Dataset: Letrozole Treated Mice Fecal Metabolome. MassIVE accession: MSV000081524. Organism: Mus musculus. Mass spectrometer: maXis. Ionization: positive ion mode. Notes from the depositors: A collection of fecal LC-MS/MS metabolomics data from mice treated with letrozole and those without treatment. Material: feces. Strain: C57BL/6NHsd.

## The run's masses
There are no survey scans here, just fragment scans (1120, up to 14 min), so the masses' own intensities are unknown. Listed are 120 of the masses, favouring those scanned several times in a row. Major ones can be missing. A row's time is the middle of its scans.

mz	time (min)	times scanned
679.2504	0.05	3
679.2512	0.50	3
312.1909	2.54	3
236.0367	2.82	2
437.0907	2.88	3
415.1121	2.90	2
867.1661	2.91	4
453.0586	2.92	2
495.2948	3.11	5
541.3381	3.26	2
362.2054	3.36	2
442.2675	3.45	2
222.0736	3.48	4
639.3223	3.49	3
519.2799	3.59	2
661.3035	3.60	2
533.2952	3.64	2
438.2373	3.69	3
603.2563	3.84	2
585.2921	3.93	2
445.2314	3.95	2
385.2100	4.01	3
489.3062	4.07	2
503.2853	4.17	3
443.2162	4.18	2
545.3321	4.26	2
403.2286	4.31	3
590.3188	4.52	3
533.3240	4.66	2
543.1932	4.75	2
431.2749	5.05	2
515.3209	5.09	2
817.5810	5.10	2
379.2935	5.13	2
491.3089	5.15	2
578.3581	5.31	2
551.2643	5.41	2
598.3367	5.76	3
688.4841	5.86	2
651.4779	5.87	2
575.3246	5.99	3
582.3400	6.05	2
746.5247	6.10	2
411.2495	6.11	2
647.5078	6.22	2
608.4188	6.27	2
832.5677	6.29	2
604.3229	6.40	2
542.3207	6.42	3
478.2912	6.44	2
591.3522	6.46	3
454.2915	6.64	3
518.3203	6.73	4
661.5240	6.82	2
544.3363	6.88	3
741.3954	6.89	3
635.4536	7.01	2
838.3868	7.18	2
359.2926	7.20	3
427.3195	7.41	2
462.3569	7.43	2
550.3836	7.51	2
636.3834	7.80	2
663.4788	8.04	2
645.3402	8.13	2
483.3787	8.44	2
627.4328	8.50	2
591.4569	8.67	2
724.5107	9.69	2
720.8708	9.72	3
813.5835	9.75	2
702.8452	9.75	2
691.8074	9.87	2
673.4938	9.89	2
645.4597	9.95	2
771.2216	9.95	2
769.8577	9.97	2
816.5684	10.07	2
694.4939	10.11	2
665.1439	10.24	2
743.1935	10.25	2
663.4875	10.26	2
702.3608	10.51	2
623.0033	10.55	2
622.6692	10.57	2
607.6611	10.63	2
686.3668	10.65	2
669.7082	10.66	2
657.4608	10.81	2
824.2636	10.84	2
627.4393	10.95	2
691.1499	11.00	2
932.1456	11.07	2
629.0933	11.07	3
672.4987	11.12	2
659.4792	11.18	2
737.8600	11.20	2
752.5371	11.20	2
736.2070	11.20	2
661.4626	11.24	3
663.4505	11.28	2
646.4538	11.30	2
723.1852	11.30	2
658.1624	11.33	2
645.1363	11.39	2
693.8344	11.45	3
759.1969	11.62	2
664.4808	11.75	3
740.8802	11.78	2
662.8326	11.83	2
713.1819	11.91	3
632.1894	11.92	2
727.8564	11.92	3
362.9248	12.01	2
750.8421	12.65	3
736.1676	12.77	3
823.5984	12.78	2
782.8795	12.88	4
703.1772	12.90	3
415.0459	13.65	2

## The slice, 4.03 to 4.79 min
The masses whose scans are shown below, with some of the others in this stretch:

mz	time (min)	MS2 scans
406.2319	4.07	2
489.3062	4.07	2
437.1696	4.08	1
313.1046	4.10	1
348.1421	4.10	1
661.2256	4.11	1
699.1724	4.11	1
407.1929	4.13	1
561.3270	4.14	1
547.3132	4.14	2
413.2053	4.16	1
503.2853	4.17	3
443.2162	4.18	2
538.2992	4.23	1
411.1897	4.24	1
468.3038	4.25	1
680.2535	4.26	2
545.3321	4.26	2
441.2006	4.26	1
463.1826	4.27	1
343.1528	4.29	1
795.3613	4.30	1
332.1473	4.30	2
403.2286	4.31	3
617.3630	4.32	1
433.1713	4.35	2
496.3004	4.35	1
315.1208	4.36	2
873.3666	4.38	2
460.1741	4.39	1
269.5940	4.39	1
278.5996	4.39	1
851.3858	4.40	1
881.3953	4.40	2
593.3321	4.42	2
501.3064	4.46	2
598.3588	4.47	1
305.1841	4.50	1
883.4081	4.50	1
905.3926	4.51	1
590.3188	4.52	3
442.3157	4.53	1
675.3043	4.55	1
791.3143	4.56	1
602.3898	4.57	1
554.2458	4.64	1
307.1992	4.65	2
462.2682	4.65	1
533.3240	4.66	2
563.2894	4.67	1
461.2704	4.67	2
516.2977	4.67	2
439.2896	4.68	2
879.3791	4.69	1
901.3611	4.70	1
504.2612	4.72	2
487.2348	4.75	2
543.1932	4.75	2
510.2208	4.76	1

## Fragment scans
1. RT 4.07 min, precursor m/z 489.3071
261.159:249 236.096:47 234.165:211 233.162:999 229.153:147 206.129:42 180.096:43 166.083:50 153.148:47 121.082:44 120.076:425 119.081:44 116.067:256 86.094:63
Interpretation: Best ion formula, uncertain: C26H41N4O5+. Class: Polypeptides.
Peak assignments: 119.081 C4H11N2O2+; 120.076 C3H10N3O2+; 180.096 C5H14N3O4+; 229.153 C11H21N2O3+; 233.162 C14H21N2O+

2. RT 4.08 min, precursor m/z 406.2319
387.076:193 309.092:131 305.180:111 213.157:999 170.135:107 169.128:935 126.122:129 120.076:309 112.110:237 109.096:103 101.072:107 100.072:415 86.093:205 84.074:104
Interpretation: Best ion formula, uncertain: C21H32N3O5+. A better scan would help confirm this.

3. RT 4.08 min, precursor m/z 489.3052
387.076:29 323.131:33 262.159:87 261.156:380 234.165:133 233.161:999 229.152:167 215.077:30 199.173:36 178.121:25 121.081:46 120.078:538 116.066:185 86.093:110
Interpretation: Likely formula C26H40N4O5 ([M+H]+, ion C26H41N4O5+). Class: Polypeptides.
Peak assignments: 229.152 C11H21N2O3+; 233.161 C14H21N2O+; 261.156 C15H21N2O2+

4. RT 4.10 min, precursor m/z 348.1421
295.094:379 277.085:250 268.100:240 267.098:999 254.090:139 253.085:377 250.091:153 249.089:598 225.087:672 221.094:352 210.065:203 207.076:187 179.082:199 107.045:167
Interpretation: Likely formula C18H18O6 ([M+NH4]+, ion C18H22NO6+).
Peak assignments: 210.065 C14H10O2+•; 221.094 C16H13O+; 225.087 C15H13O2+; 249.089 C17H13O2+; 267.098 C17H15O3+; 295.094 C18H15O4+ (2 H2O + NH3 lost)

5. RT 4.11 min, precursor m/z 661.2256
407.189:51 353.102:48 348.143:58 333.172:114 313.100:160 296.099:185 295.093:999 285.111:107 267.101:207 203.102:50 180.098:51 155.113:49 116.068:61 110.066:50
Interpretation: Elutes with scan 4, and the two masses fit one molecule, C18H18O6, as [M+NH4]+ there and [2M+H]+ here. The ion is then C36H37O12+.
Peak assignments: 295.093 C18H15O4+; 296.099 C18H16O4+•; 353.102 C13H21O11+

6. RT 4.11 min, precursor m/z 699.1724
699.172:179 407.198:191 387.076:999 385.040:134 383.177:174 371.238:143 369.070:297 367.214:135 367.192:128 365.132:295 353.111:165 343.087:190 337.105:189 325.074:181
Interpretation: Best ion formula, uncertain: C30H35O19+. A better scan would help confirm this.

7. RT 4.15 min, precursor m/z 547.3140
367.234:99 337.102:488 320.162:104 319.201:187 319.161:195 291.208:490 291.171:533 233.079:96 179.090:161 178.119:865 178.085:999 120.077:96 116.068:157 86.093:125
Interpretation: Likely formula C28H42N4O7 ([M+H]+, ion C28H43N4O7+). A better scan would help confirm this.
Peak assignments: 178.085 C10H12NO2+; 291.171 C21H23O+; 291.208 C22H27+; 319.161 C17H23N2O4+; 319.201 C23H27O+; 367.234 C23H31N2O2+

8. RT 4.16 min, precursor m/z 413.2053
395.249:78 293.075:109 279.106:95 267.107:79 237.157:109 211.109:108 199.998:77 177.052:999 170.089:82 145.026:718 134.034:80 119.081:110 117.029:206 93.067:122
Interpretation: Likely formula C23H28N2O5 ([M+H]+, ion C23H29N2O5+).
Peak assignments: 117.029 C3H5N2O3+; 119.081 C4H11N2O2+; 145.026 C9H5O2+; 177.052 C10H9O3+; 211.109 C15H15O+; 237.157 C13H21N2O2+

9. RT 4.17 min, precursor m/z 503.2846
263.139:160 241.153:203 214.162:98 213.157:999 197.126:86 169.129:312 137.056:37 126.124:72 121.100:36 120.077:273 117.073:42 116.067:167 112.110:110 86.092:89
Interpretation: The ion is C26H39N4O6+.
Peak assignments: 112.110 C7H14N+; 197.126 C10H17N2O2+; 213.157 C11H21N2O2+; 241.153 C12H21N2O3+; 263.139 C19H19O+

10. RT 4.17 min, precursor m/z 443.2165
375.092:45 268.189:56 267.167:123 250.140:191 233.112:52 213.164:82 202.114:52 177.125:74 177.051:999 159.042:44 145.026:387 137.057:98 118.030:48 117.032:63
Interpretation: The ion is C24H31N2O6+. A better scan would help confirm this.

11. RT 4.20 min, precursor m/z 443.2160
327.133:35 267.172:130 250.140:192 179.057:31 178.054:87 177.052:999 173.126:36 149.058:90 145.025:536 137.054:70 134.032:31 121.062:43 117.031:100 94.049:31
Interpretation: The ion is C24H31N2O6+. Class: Cinnamic acids and derivatives.
Peak assignments: 117.031 C8H5O+; 137.054 C3H9N2O4+; 149.058 C9H9O2+; 177.052 C10H9O3+; 250.140 C14H20NO3+; 267.172 C19H23O+

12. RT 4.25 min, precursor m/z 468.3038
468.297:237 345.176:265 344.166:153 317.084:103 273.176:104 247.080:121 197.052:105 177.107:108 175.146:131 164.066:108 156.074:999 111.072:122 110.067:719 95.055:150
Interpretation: Best ion formula, uncertain: C24H42N3O6+.

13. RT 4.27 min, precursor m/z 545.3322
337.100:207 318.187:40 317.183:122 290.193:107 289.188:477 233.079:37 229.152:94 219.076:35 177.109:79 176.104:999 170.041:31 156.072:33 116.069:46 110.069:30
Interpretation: Likely formula C29H44N4O6 ([M+H]+, ion C29H45N4O6+).
Peak assignments: 116.069 C5H10NO2+; 229.152 C11H21N2O3+; 289.188 C17H25N2O2+; 317.183 C18H25N2O3+

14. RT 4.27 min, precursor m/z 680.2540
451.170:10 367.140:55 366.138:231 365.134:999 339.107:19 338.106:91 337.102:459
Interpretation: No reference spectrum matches. Candidate ion formulas, none certain: C32H42NO15+, score 0.29.

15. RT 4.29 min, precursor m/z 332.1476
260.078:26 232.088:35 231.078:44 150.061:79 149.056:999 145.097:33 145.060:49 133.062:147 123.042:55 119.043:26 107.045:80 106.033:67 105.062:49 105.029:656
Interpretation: Best ion formula, uncertain: C18H22NO5+. This ion alone may not settle the call. Some main peaks are unassigned, so the spectrum may be mixed.

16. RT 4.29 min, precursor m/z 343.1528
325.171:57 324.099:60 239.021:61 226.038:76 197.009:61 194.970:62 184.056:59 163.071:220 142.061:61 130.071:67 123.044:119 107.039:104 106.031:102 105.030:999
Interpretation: Best ion formula, uncertain: C20H23O5+. Some main peaks are unassigned, so the spectrum may be mixed.

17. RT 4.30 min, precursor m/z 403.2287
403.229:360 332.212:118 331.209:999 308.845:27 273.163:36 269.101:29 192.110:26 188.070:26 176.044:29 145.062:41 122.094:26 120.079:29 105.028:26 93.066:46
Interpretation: Likely formula C18H36O8 ([M+Na]+, ion C18H36NaO8+).
Peak assignments: 331.209 C17H31O6+; 403.229 C18H36NaO8+ (precursor)

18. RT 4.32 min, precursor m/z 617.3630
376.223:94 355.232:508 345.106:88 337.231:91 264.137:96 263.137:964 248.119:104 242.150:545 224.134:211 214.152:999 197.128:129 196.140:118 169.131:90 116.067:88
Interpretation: Likely formula C31H48N6O7 ([M+H]+, ion C31H49N6O7+).
Peak assignments: 169.131 C9H17N2O+; 196.140 C5H18N5O3+; 197.128 C10H17N2O2+; 214.152 C10H20N3O2+; 263.137 C14H19N2O3+; 264.137 C18H18NO+; 345.106 C17H17N2O6+; 376.223 C25H30NO2+

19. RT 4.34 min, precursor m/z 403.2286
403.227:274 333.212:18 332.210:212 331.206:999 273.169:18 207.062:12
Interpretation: Likely formula C18H36O8 ([M+Na]+, ion C18H36NaO8+).

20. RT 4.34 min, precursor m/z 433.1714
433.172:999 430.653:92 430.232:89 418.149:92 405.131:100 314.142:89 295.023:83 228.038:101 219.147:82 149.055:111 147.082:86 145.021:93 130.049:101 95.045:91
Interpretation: Likely COc1cc(C=CC(=O)NCCCCNC(=O)C=Cc2ccc(O)cc2)ccc1O (C23H26N2O5, [M+Na]+). Class: Cinnamic acids and derivatives. This ion alone may not settle the call.
Peak assignments: 95.045 C4H8NaO+; 130.049 C5H8NO3+; 145.021 C2H6N2NaO4+; 149.055 C7H10NaO2+; 219.147 C13H19N2O+; 433.172 C23H26N2NaO5+ (precursor)

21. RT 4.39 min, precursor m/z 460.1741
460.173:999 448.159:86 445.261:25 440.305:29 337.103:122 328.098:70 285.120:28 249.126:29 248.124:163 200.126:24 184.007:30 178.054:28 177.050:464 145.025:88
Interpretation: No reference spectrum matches. Candidate ion formulas, none certain: C19H30N3O8S+, score 0.08.

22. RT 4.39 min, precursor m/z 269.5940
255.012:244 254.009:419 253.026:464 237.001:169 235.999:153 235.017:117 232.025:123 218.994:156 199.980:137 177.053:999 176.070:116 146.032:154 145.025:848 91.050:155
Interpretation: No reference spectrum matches. No confident formula.

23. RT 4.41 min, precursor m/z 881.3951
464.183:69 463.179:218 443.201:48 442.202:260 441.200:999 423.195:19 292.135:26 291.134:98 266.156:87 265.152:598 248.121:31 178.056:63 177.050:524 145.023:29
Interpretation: The ion is C48H57N4O12+.
Peak assignments: 177.050 C8H7N3O2+•; 265.152 C14H21N2O3+; 291.134 C20H19O2+

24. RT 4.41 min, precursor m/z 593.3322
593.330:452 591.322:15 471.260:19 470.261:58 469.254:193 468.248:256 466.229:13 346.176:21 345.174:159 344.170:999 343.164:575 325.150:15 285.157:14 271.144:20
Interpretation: Likely formula C33H44N4O6 ([M+H]+, ion C33H45N4O6+). Class: Tetrapyrroles and derivatives.
Peak assignments: 344.170 C22H22N3O+; 468.248 C31H34NO3+; 469.254 C28H37O6+; 593.330 C33H45N4O6+ (precursor)
Ranked candidates for C33H44N4O6 [M+H]+: CCC1=C(C)C(Cc2[nH]c(C=C3N=C(CC4NC(=O)C(C)C4CC)C(C)=C3CCC(=O)O)c(CCC(=O)O)c2C)NC1=O (in silico) 0.16; something else 0.84

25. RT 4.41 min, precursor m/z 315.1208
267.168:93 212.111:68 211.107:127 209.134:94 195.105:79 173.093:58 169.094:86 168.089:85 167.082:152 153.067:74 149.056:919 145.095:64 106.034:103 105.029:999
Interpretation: The ion is C18H19O5+. Some main peaks are unassigned, so the spectrum may be mixed.

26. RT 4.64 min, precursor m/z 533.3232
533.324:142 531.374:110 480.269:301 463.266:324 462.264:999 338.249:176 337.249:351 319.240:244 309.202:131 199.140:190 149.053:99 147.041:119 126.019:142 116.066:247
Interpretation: [M+NH4]+ of C26H45NO7S; probably Taurocholic acid, CC(CCC(=O)NCCS(=O)(=O)O)C1CCC2C3C(O)CC4CC(O)CCC4(C)C3CC(O)C12C or a near isomer. Class: Steroids and steroid derivatives.
Peak assignments: 147.041 C9H7O2+; 149.053 C4H9N2O4+; 309.202 C18H29O4+; 462.264 C26H40NO4S+; 480.269 C26H42NO5S+ (2 H2O + NH3 lost); 533.324 C26H49N2O7S+ (precursor)
Ranked candidates for C26H45NO7S [M+NH4]+: Taurocholic acid, CC(CCC(=O)NCCS(=O)(=O)O)C1CCC2C3C(O)CC4CC(O)CCC4(C)C3CC(O)C12C 0.27; CC(CCC(=O)NCCS(=O)(=O)O)C1CCC2C3(O)CCC4CC(O)CCC4(C)C3CC(O)C12C 0.12; CC(CCC(=O)NCCS(=O)(=O)O)C1CCC2C3C(O)CC4CC(O)CCC4(C)C3(O)CCC12C 0.06; CC(CCC(=O)NCCS(=O)(=O)O)C1CCC2C3CC(O)C4CC(O)CCC4(C)C3CC(O)C12C 0.04; something else 0.51

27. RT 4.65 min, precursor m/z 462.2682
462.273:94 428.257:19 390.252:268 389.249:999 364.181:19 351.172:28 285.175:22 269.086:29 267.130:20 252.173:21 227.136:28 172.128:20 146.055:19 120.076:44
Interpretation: The ion is C26H40NO4S+. Possibly formed in the source.
Peak assignments: 389.249 C24H37O2S+ (C2H3NO2 lost)

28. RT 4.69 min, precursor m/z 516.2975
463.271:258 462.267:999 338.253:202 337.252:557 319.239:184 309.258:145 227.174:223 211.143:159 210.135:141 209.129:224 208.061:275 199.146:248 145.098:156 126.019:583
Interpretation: Appears at about the same time as scan 26, and the two masses fit one molecule, C26H45NO7S, as [M+NH4]+ there and [M+H]+ here. That would make the ion C26H46NO7S+.

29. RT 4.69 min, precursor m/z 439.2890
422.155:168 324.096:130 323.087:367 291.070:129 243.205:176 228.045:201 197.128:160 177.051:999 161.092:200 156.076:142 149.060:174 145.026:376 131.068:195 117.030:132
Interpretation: The ion is C21H43O9+. This ion alone may not settle the call. Some main peaks are unassigned, so the spectrum may be mixed.

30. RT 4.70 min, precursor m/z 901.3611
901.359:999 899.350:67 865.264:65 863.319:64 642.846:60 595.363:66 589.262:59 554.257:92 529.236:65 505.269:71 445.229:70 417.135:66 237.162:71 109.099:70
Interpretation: Best ion formula, uncertain: C48H54N4NaO12+. This ion alone may not settle the call.
Peak assignments: 109.099 C8H13+; 237.162 C18H21+; 901.359 C48H54N4NaO12+ (precursor)

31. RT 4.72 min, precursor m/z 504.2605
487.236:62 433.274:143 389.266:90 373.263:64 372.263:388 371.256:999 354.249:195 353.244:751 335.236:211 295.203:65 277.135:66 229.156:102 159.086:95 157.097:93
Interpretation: Best ion formula, uncertain: C24H42NO8S+. Class: Steroids and steroid derivatives.
Peak assignments: 229.156 C16H21O+; 295.203 C21H27O+; 335.236 C21H35OS+; 371.256 C21H39O3S+; 389.266 C21H41O4S+; 433.274 C22H41O8+ (C2HNS lost)
Ranked candidates for C24H38O8S [M+NH4]+: CC(CCC(=O)O)C1CCC2C3C(OS(=O)(=O)O)CC4CC(=O)CCC4(C)C3CC(O)C12C 0.10; something else 0.90

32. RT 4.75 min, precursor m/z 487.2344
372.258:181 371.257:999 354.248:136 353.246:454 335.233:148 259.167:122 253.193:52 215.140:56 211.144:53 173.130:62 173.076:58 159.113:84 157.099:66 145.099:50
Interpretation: Best ion formula, uncertain: C24H39O8S+. Class: Steroids and steroid derivatives.
Peak assignments: 145.099 C11H13+; 157.099 C12H13+; 173.130 C13H17+; 215.140 C15H19O+; 253.193 C19H25+; 259.167 C17H23O2+; 353.246 C21H37O2S+; 371.257 C21H39O3S+
Ranked candidates for C24H38O8S [M+H]+: CC(CCC(=O)O)C1CCC2C3C(OS(=O)(=O)O)CC4CC(=O)CCC4(C)C3CC(O)C12C 0.22; CC(CCC(=O)O)C1CCC2C3C(O)C=C4CC(OS(=O)(=O)O)CCC4(C)C3CC(O)C12C (in silico) 0.03; something else 0.75

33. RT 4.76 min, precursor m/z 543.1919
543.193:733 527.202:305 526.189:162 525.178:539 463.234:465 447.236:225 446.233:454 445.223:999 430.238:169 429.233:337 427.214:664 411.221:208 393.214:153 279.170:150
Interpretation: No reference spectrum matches. No confident formula. Mass differences fit H2O to 525.178, SO3 to 463.234.

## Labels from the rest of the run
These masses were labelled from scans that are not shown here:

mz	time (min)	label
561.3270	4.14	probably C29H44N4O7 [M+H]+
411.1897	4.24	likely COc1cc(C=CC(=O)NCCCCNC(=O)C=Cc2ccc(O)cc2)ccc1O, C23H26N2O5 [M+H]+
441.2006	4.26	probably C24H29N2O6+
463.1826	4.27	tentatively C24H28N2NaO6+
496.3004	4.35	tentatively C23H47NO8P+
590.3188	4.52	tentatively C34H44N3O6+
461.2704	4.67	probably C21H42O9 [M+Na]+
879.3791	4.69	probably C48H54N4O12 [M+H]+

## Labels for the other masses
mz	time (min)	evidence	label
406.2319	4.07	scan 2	tentatively C21H32N3O5+
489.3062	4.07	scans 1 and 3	probably C26H40N4O5 [M+H]+
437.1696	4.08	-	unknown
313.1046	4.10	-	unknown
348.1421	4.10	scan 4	probably C18H18O6 [M+NH4]+
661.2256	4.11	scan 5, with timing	probably [2M+H]+ of the molecule that gives 348.1421 (C18H18O6)
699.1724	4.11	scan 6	tentatively C30H35O19+
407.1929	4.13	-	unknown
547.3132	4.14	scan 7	probably C28H42N4O7 [M+H]+
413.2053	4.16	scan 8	probably C23H28N2O5 [M+H]+
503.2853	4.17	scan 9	C26H39N4O6+
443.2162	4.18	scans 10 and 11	probably C24H31N2O6+
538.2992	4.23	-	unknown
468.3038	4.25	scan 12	tentatively C24H42N3O6+
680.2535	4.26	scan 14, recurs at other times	unknown (perhaps background, or a peak's tail)
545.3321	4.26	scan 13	probably C29H44N4O6 [M+H]+
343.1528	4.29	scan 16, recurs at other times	tentatively C20H23O5+ (the spectrum may be mixed) (perhaps background, or a peak's tail)
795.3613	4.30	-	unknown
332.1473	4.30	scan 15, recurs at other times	tentatively C18H22NO5+ (the spectrum may be mixed) (perhaps background, or a peak's tail)
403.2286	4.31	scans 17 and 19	probably C18H36O8 [M+Na]+
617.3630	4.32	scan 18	probably C31H48N6O7 [M+H]+
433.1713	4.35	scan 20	likely COc1cc(C=CC(=O)NCCCCNC(=O)C=Cc2ccc(O)cc2)ccc1O, C23H26N2O5 [M+Na]+
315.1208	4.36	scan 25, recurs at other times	probably C18H19O5+ (the spectrum may be mixed) (perhaps background, or a peak's tail)
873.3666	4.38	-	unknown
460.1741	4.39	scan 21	unknown
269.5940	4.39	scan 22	unknown
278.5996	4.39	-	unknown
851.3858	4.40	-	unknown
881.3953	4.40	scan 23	C48H57N4O12+
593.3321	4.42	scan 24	probably C33H44N4O6 [M+H]+
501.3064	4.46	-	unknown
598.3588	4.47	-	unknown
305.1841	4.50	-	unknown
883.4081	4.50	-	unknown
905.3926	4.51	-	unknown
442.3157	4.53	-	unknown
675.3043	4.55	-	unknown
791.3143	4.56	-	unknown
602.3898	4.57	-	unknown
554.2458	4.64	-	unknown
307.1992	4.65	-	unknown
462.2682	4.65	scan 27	probably C26H40NO4S+
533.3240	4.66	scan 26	likely Taurocholic acid or an isomer, C26H45NO7S [M+NH4]+
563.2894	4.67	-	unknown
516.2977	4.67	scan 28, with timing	probably [M+H]+ of the molecule that gives 533.3240 (likely Taurocholic acid or an isomer)
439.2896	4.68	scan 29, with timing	probably [M+H]+ of the molecule that gives 461.2704 (C21H42O9)
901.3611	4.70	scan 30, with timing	probably [M+Na]+ of the molecule that gives 879.3791 (C48H54N4O12)
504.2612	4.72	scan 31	tentatively C24H42NO8S+
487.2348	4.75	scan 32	tentatively C24H39O8S+
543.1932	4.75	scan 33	unknown
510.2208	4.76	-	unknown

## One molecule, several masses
- At 4.10 min, 2 masses probably come from one molecule, C18H18O6: 348.1421 [M+NH4]+ and 661.2256 [2M+H]+.
- At 4.66 min, 2 masses probably come from one molecule, likely Taurocholic acid or an isomer (C26H45NO7S): 533.3240 [M+NH4]+ and 516.2977 [M+H]+.
- At 4.67 min, 2 masses probably come from one molecule, C21H42O9: 461.2704 [M+Na]+ and 439.2896 [M+H]+.
- At 4.69 min, 2 masses probably come from one molecule, C48H54N4O12: 879.3791 [M+H]+ and 901.3611 [M+Na]+.